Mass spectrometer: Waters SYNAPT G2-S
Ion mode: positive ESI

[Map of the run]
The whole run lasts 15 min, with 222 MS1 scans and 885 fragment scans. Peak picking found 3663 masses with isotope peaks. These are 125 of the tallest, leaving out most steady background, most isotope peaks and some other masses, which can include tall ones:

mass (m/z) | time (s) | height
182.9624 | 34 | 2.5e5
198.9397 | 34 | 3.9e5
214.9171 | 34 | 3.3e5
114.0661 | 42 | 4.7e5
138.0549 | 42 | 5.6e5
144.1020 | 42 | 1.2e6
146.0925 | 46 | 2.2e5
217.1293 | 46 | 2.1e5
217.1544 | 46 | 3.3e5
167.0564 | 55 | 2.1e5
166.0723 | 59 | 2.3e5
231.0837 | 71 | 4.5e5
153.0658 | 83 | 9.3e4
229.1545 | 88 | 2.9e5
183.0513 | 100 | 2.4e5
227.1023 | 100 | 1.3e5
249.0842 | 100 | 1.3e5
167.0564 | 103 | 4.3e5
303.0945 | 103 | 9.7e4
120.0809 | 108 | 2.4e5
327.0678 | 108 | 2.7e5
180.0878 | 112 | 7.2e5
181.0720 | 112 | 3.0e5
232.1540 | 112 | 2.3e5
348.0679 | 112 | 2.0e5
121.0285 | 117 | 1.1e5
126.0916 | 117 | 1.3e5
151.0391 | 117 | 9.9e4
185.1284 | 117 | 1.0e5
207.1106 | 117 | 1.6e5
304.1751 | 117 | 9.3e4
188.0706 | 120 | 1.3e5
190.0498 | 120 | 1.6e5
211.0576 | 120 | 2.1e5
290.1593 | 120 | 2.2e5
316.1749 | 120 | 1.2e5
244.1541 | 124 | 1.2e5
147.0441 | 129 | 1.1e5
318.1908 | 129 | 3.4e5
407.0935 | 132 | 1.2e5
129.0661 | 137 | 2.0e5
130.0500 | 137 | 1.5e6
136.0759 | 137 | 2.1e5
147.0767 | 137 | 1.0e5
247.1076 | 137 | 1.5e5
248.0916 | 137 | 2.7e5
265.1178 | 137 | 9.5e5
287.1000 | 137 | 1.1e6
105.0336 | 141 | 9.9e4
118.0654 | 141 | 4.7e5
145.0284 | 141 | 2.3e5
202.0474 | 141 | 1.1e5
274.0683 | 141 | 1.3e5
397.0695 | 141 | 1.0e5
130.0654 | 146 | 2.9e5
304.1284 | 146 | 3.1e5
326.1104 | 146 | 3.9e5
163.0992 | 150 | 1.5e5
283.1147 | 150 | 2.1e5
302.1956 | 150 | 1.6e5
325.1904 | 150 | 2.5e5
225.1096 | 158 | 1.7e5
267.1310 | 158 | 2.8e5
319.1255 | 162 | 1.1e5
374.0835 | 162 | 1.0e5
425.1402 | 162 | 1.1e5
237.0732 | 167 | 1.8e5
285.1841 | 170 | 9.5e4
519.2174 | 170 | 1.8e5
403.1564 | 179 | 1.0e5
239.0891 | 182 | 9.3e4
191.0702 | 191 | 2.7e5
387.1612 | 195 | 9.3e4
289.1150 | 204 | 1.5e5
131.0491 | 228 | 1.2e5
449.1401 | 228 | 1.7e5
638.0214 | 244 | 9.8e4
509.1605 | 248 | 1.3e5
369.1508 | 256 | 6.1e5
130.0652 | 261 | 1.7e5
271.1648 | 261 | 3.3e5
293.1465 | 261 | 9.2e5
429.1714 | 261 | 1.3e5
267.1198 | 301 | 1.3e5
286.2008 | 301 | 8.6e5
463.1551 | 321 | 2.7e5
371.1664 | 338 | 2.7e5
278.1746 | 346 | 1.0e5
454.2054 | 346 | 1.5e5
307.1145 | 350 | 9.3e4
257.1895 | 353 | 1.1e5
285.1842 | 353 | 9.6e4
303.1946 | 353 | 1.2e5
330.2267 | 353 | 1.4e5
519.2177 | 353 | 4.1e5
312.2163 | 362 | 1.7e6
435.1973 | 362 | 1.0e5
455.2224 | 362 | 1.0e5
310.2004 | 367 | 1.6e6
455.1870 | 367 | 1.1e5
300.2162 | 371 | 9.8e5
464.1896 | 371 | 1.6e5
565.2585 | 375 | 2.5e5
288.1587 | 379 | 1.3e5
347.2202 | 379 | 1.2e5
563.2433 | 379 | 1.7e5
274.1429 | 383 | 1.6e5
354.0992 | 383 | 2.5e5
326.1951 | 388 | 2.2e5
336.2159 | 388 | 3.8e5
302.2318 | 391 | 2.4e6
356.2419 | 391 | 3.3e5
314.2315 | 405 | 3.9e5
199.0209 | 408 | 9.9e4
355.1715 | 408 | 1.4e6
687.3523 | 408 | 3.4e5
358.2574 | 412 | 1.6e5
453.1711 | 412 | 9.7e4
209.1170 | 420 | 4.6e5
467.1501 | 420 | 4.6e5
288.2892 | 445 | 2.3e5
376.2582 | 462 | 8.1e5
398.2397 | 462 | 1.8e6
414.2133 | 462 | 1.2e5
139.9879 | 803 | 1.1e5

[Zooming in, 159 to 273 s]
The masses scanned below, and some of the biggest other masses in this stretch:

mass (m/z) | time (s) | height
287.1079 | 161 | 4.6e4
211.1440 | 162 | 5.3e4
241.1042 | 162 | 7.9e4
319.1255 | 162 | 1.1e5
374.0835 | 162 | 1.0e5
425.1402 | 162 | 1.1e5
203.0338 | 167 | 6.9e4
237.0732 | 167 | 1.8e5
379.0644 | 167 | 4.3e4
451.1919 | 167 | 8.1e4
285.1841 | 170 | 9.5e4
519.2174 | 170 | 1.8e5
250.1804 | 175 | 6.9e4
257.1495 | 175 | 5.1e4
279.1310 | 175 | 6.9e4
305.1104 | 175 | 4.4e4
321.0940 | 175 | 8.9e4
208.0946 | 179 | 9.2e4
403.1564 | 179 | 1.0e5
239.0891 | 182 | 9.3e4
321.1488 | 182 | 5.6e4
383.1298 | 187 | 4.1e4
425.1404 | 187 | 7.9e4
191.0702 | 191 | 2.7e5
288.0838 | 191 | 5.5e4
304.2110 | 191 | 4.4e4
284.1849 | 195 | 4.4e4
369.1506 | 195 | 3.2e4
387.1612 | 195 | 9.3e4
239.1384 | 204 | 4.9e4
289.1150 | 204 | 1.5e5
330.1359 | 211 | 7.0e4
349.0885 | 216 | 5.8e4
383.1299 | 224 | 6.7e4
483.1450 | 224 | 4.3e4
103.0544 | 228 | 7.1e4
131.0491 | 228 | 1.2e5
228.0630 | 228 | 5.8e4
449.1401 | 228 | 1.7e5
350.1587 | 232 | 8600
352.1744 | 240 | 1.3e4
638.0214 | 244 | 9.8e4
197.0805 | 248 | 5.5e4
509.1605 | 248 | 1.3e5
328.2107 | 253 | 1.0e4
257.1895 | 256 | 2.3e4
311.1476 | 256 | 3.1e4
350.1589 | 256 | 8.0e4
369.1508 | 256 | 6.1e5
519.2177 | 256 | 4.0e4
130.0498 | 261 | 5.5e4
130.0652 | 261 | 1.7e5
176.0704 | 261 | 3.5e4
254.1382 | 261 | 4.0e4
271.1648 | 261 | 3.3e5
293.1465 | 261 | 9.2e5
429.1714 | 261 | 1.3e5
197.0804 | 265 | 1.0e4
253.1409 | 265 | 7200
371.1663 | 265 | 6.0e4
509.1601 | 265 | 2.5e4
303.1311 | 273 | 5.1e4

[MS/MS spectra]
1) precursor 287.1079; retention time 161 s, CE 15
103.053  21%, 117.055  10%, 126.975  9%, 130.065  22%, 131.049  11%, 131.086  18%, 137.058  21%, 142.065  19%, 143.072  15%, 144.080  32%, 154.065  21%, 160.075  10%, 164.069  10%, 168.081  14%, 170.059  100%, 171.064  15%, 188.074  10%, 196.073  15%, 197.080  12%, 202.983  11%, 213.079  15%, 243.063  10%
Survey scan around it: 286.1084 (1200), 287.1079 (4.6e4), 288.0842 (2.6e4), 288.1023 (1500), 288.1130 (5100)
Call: Low-mass fragments fit 131.086 C10H11+, 117.055 C5H9O3+.

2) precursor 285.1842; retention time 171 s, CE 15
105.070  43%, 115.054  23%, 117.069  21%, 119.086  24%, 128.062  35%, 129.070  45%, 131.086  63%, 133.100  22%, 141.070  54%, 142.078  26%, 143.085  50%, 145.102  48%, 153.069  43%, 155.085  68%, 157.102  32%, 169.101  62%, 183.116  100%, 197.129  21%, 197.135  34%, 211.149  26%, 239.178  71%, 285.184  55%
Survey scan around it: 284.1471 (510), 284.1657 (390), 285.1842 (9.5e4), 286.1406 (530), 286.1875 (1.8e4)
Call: The ion is C19H25O2+. Estimated probability 1.00.
Peak formulas, by exact mass:
105.070 C8H9+ loss of C11H16O2
115.054 C9H7+ loss of C10H18O2
117.069 C9H9+ loss of C10H16O2
119.086 C9H11+ loss of C10H14O2
129.070 C10H9+ loss of C9H16O2
131.086 C10H11+ loss of C9H14O2
133.100 C10H13+ loss of C9H12O2
141.070 C11H9+ loss of C8H16O2
143.085 C11H11+ loss of C8H14O2
145.102 C11H13+ loss of C8H12O2
153.069 C12H9+ loss of C7H16O2
155.085 C12H11+ loss of C7H14O2
157.102 C12H13+ loss of C7H12O2
169.101 C13H13+ loss of C6H12O2
183.116 C14H15+ loss of C5H10O2
211.149 C16H19+ loss of C3H6O2
239.178 C18H23+ loss of CH2O2
285.184 precursor

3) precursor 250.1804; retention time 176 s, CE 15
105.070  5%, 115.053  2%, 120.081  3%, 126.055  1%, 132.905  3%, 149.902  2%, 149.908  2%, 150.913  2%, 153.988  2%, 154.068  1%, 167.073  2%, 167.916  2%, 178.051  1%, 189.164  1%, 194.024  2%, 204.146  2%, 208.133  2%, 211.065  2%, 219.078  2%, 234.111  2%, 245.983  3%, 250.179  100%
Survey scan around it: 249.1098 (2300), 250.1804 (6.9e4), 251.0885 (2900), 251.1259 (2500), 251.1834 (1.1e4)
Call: Best ion formula, uncertain: C15H24NO2+.

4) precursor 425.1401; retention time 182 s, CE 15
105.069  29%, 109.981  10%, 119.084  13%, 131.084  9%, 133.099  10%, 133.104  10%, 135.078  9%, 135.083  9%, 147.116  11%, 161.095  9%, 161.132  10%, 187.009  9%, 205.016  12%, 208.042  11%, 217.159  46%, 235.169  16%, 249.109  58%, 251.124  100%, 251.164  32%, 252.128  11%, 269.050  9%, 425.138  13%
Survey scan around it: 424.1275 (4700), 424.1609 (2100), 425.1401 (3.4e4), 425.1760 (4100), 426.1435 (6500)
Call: Best ion formula, uncertain: C18H26NaO10+. This scan alone may not settle the call. Estimated probability 0.70.
Peak formulas, by exact mass:
105.069 C8H9+
135.078 C7H12NaO+
147.116 C11H15+
161.132 C12H17+
217.159 C15H21O+
249.109 C12H18NaO4+ loss of C6H8O6
251.124 C12H20NaO4+ loss of C6H6O6
425.138 precursor

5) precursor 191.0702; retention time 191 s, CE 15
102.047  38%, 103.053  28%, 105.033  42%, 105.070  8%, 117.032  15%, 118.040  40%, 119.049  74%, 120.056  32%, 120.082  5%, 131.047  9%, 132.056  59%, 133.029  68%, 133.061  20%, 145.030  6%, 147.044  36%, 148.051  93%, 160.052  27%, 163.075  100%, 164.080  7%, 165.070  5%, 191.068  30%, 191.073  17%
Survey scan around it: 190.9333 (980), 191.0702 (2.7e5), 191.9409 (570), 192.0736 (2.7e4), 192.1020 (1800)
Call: The ion is C11H11O3+. Estimated probability 1.00.
Peak formulas, by exact mass:
103.053 C8H7+ loss of C3H4O3
105.033 C7H5O+ loss of C4H6O2
105.070 C8H9+ loss of C3H2O3
117.032 C8H5O+ loss of C3H6O2
119.049 C8H7O+ loss of C3H4O2
133.029 C8H5O2+ loss of C3H6O
147.044 C9H7O2+ loss of C2H4O
163.075 C10H11O2+ loss of CO
191.068 precursor
191.073 precursor

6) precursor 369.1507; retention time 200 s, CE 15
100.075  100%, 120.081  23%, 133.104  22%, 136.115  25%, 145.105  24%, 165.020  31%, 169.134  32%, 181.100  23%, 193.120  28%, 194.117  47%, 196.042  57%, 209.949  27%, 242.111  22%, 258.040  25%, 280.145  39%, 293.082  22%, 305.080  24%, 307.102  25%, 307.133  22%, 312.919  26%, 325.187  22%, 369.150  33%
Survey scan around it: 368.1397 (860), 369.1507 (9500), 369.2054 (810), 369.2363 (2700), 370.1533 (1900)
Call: Losses from the precursor: C6H8O6 to 193.120. Low-mass fragments fit 120.081 C8H10N+.

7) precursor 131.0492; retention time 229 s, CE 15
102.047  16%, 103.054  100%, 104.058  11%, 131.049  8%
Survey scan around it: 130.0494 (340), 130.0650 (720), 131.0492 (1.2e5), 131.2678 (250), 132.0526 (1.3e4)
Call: The ion is C9H7O+. Estimated probability 0.99.
Candidates for C9H8O2 [M+H-H2O]+, with the chance of each:
Cinnamic acid, O=C(O)C=Cc1ccccc1, p=20%
something else, p=80%
Peak formulas, by exact mass:
103.054 C8H7+ loss of CO
131.049 precursor

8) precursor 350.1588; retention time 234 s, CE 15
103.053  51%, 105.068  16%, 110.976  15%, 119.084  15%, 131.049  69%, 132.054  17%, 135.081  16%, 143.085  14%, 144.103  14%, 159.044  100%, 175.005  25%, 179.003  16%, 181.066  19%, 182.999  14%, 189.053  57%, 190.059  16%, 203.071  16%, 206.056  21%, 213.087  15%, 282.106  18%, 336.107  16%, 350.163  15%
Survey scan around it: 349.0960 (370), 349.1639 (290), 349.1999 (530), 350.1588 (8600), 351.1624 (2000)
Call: Best ion formula, uncertain: C18H24NO6+. Estimated probability 0.83.
Peak formulas, by exact mass:
103.053 C8H7+
119.084 C9H11+
131.049 C9H7O+
135.081 C9H11O+
143.085 C11H11+
144.103 C7H14NO2+
159.044 C10H7O2+ loss of C8H17NO4
181.066 C13H9O+
203.071 C12H11O3+ loss of C6H13NO3
350.163 precursor

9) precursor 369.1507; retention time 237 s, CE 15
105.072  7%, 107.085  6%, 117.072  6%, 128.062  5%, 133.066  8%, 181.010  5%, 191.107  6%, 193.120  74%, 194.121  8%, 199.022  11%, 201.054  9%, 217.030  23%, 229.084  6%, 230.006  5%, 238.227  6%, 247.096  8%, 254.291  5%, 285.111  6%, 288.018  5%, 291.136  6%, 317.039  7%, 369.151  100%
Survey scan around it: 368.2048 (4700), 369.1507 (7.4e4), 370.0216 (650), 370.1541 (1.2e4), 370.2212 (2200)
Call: Best ion formula, uncertain: C16H26NaO8+. Estimated probability 0.58.
Peak formulas, by exact mass:
107.085 C8H11+
133.066 C9H9O+
181.010 C6H6NaO5+ loss of C10H20O3
191.107 C12H15O2+
193.120 C10H18NaO2+ loss of C6H8O6
199.022 C6H8NaO6+ loss of C10H18O2
369.151 precursor

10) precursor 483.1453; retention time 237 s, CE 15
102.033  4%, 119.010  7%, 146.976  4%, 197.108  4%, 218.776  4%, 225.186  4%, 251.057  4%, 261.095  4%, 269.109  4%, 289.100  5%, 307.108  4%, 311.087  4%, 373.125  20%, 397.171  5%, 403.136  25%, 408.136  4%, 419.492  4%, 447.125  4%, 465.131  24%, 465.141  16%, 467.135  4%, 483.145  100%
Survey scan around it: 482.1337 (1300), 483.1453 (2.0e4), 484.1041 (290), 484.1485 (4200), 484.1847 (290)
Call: Best ion formula, uncertain: C20H28NaO12+. This scan alone may not settle the call.

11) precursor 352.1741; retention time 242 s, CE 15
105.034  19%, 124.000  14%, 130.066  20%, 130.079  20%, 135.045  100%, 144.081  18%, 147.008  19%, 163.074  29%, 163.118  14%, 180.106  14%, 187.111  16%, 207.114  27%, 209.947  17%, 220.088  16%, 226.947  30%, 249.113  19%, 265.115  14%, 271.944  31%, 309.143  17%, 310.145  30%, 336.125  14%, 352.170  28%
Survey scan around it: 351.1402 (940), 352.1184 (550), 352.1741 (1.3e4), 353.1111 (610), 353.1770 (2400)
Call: Low-mass fragments fit 144.081 C10H10N+, 130.066 C9H8N+.

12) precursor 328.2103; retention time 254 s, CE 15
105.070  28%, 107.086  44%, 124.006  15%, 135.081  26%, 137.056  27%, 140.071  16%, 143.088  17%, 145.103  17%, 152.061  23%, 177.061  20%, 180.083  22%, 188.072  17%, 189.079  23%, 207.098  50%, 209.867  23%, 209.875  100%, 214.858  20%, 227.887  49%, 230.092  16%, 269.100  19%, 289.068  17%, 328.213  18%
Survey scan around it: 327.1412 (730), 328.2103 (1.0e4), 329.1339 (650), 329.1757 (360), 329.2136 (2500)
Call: Low-mass fragments fit 107.086 C8H11+, 105.070 C8H9+.

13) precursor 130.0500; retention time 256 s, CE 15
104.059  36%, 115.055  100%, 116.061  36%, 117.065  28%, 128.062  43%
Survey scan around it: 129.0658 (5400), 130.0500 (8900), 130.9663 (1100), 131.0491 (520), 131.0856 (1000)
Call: Best ion formula, uncertain: C5H8NO3+. Much of the strong signal is not assigned to this ion.

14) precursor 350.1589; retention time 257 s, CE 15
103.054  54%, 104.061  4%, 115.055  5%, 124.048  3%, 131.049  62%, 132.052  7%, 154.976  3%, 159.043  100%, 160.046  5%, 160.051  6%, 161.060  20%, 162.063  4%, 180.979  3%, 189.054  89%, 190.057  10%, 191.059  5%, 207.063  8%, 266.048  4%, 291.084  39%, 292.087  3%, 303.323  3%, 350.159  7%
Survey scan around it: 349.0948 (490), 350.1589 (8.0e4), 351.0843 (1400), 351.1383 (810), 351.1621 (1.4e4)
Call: Losses from the precursor: C3H9N to 291.084. Low-mass fragments fit 115.055 C9H7+.

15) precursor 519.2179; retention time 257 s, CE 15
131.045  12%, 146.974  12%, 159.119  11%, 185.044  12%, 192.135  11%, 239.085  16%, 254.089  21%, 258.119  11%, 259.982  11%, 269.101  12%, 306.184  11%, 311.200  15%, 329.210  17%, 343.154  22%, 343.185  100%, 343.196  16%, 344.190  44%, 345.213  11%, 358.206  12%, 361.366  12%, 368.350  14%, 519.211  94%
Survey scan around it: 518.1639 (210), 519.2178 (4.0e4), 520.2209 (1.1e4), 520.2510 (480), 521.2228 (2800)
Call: Losses from the precursor: C6H8O6 to 343.185. Candidate ion formulas, none certain: C22H35N2O12+ 0.16.

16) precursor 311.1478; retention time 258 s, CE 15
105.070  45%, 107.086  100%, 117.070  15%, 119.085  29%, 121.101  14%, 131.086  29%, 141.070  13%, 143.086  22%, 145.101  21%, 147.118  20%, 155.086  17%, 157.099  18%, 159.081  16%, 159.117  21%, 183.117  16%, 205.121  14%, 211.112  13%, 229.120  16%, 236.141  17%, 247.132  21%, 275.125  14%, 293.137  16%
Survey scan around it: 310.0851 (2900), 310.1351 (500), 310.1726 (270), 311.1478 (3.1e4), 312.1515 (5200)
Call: Ion C16H23O6+, likely [M+H]+ of C16H22O6; structure open. Estimated probability 0.88.
Peak formulas, by exact mass:
105.070 C8H9+
107.086 C8H11+
117.070 C9H9+ loss of C7H14O6
119.085 C9H11+ loss of C7H12O6
121.101 C9H13+ loss of C7H10O6
131.086 C10H11+ loss of C6H12O6
141.070 C11H9+
143.086 C11H11+ loss of C5H12O6
145.101 C11H13+ loss of C5H10O6
147.118 C11H15+ loss of C5H8O6
155.086 C12H11+
159.081 C11H11O+ loss of C5H12O5
159.117 C12H15+ loss of C4H8O6
183.117 C14H15+
205.121 C13H17O2+ loss of C3H6O4
211.112 C15H15O+
247.132 C15H19O3+ loss of CH2O2 + H2O
293.137 C16H21O5+ loss of H2O

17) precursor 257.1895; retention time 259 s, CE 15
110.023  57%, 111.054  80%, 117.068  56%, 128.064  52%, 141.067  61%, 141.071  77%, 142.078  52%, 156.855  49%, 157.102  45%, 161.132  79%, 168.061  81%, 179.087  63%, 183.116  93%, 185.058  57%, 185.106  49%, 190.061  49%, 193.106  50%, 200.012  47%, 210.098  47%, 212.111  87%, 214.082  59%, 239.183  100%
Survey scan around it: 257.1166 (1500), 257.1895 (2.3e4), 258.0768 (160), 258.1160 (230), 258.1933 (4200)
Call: Best ion formula, uncertain: C18H25O+. Much of the strong signal is not assigned to this ion.

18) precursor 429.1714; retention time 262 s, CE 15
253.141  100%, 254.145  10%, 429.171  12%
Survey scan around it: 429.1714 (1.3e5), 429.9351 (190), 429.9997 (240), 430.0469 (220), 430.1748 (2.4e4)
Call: The ion is C18H30NaO10+. This scan alone may not settle the call. Estimated probability 0.96.
Peak formulas, by exact mass:
253.141 C12H22NaO4+ loss of C6H8O6
429.171 precursor

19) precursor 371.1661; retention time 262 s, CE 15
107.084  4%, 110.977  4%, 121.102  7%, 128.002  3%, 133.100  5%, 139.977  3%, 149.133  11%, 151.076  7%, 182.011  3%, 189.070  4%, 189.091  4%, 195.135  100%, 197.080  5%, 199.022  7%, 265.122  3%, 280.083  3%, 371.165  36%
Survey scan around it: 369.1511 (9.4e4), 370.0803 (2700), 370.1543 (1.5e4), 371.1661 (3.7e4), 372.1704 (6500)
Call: Losses from the precursor: C6H8O6 to 195.135. Low-mass fragments fit 149.133 C11H17+, 121.102 C9H13+.

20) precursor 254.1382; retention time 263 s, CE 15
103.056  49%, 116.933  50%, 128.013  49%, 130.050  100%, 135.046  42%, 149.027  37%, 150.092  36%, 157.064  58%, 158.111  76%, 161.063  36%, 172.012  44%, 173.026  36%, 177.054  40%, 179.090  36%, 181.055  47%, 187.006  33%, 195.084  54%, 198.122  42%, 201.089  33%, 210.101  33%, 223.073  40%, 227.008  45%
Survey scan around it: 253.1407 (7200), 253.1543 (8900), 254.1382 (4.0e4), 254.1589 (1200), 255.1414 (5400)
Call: Best ion formula, uncertain: C13H20NO4+. Much of the strong signal is not assigned to this ion.

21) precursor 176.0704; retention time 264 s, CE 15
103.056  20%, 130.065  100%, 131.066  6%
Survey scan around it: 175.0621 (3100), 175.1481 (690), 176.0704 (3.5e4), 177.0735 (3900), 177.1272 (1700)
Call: Ion C10H10NO2+, likely [M+H]+ of C10H9NO2; structure open. This scan alone may not settle the call. Estimated probability 0.79.
Candidates for C10H9NO2 [M+H]+, with the chance of each:
Indole-3-acetic acid, O=C(O)Cc1c[nH]c2ccccc12, p=13%
something else, p=87%
Peak formulas, by exact mass:
130.065 C9H8N+ loss of CH2O2

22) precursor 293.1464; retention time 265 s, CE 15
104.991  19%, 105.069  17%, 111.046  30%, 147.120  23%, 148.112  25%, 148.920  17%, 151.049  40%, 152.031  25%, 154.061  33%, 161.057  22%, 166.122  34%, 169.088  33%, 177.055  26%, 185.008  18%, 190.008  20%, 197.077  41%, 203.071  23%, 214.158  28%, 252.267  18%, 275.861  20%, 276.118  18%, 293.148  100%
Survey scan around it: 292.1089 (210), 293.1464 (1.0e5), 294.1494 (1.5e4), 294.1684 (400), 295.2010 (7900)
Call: Ion C13H22N2NaO4+, likely [M+Na]+ of C13H22N2O4; structure open. Estimated probability 0.90. Likely class: Carboxylic acids and derivatives. This scan alone may not settle the call.
Peak formulas, by exact mass:
111.046 C6H7O2+ loss of C7H15N2NaO2
148.112 C10H14N+ loss of C3H8NNaO4
151.049 C5H8N2NaO2+ loss of C8H14O2
152.031 C5H7NNaO3+ loss of C8H15NO
166.122 C10H16NO+ loss of C3H6NNaO3
177.055 C10H9O3+
197.077 C8H14NaO4+ loss of C5H8N2
293.148 precursor

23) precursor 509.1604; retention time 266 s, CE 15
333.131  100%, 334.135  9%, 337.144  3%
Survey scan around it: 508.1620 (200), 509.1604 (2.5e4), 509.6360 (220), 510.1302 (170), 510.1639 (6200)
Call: Best ion formula, uncertain: C22H30NaO12+. This scan alone may not settle the call. Estimated probability 0.84.
Peak formulas, by exact mass:
333.131 C16H22NaO6+ loss of C6H8O6

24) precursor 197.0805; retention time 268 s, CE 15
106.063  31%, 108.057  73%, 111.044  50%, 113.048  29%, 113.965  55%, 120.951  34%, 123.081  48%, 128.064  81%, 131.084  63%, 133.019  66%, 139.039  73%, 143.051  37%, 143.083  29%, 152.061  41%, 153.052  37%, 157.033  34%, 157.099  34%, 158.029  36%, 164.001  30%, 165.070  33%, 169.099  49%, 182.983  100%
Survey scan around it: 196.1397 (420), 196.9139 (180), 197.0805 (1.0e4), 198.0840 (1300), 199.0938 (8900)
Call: Best ion formula, uncertain: C10H13O4+. Much of the strong signal is not assigned to this ion.

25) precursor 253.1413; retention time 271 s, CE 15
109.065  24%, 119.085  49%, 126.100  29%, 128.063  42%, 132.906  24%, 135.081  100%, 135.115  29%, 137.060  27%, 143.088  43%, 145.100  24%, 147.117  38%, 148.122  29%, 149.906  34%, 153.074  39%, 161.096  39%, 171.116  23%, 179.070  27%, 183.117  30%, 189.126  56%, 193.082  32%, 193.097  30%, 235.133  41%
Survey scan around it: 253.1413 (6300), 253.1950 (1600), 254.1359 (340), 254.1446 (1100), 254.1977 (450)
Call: Best ion formula, uncertain: C14H21O4+. This scan alone may not settle the call.

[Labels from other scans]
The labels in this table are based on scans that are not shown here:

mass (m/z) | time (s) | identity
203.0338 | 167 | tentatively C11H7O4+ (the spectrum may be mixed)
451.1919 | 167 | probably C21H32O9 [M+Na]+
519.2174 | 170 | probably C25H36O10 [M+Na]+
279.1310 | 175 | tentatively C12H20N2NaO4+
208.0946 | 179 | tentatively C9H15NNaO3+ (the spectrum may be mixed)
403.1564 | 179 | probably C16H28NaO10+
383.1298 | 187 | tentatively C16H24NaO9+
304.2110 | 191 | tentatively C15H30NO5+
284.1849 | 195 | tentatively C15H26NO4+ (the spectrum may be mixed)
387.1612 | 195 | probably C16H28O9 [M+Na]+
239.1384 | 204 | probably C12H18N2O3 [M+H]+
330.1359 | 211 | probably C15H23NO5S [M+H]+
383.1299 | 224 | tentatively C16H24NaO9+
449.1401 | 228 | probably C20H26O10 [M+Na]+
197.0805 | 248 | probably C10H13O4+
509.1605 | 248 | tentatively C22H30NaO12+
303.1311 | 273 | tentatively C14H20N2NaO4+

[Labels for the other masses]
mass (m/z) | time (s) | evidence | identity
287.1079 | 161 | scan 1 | unknown
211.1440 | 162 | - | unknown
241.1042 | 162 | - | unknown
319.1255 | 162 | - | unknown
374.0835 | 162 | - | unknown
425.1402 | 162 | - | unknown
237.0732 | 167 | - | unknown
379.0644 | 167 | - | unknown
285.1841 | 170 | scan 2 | C19H25O2+
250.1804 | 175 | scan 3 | tentatively C15H24NO2+
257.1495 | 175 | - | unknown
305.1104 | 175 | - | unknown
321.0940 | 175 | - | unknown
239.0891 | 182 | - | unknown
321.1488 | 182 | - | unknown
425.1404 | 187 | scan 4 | tentatively C18H26NaO10+
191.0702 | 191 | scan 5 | C11H11O3+
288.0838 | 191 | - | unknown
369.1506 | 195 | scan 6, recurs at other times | unknown (perhaps background, or a peak's tail)
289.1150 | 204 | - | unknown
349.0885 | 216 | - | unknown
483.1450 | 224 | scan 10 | tentatively C20H28NaO12+
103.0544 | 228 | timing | probably an in-source fragment of the molecule that gives 131.0491 (C9H7O+)
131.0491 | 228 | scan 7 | C9H7O+
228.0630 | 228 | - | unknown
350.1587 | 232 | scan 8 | tentatively C18H24NO6+
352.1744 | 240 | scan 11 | unknown
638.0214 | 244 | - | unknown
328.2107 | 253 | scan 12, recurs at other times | unknown (perhaps background, or a peak's tail)
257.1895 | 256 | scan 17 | tentatively C18H25O+ (the spectrum may be mixed)
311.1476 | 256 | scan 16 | probably C16H22O6 [M+H]+
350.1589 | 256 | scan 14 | unknown
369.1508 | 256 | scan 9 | tentatively C16H26NaO8+
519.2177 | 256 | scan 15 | unknown
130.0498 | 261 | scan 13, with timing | C5H8NO3+, probably an in-source fragment of the molecule that gives 254.1382 (tentatively C13H20NO4+)
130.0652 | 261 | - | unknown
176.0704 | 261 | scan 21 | probably C10H9NO2 [M+H]+
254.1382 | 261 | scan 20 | tentatively C13H20NO4+ (the spectrum may be mixed)
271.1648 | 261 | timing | probably [M+H]+ of the molecule that gives 293.1465 (C13H22N2O4)
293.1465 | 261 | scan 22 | probably C13H22N2O4 [M+Na]+
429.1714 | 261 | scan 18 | probably C18H30NaO10+
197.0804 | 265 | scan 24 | tentatively C10H13O4+ (the spectrum may be mixed)
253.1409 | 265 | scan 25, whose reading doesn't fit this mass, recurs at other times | unknown (perhaps background, or a peak's tail)
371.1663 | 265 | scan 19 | unknown
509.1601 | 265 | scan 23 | tentatively C22H30NaO12+

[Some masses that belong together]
- At 261 s, 2 masses probably come from one molecule, C13H22N2O4: 293.1465 [M+Na]+ and 271.1648 [M+H]+.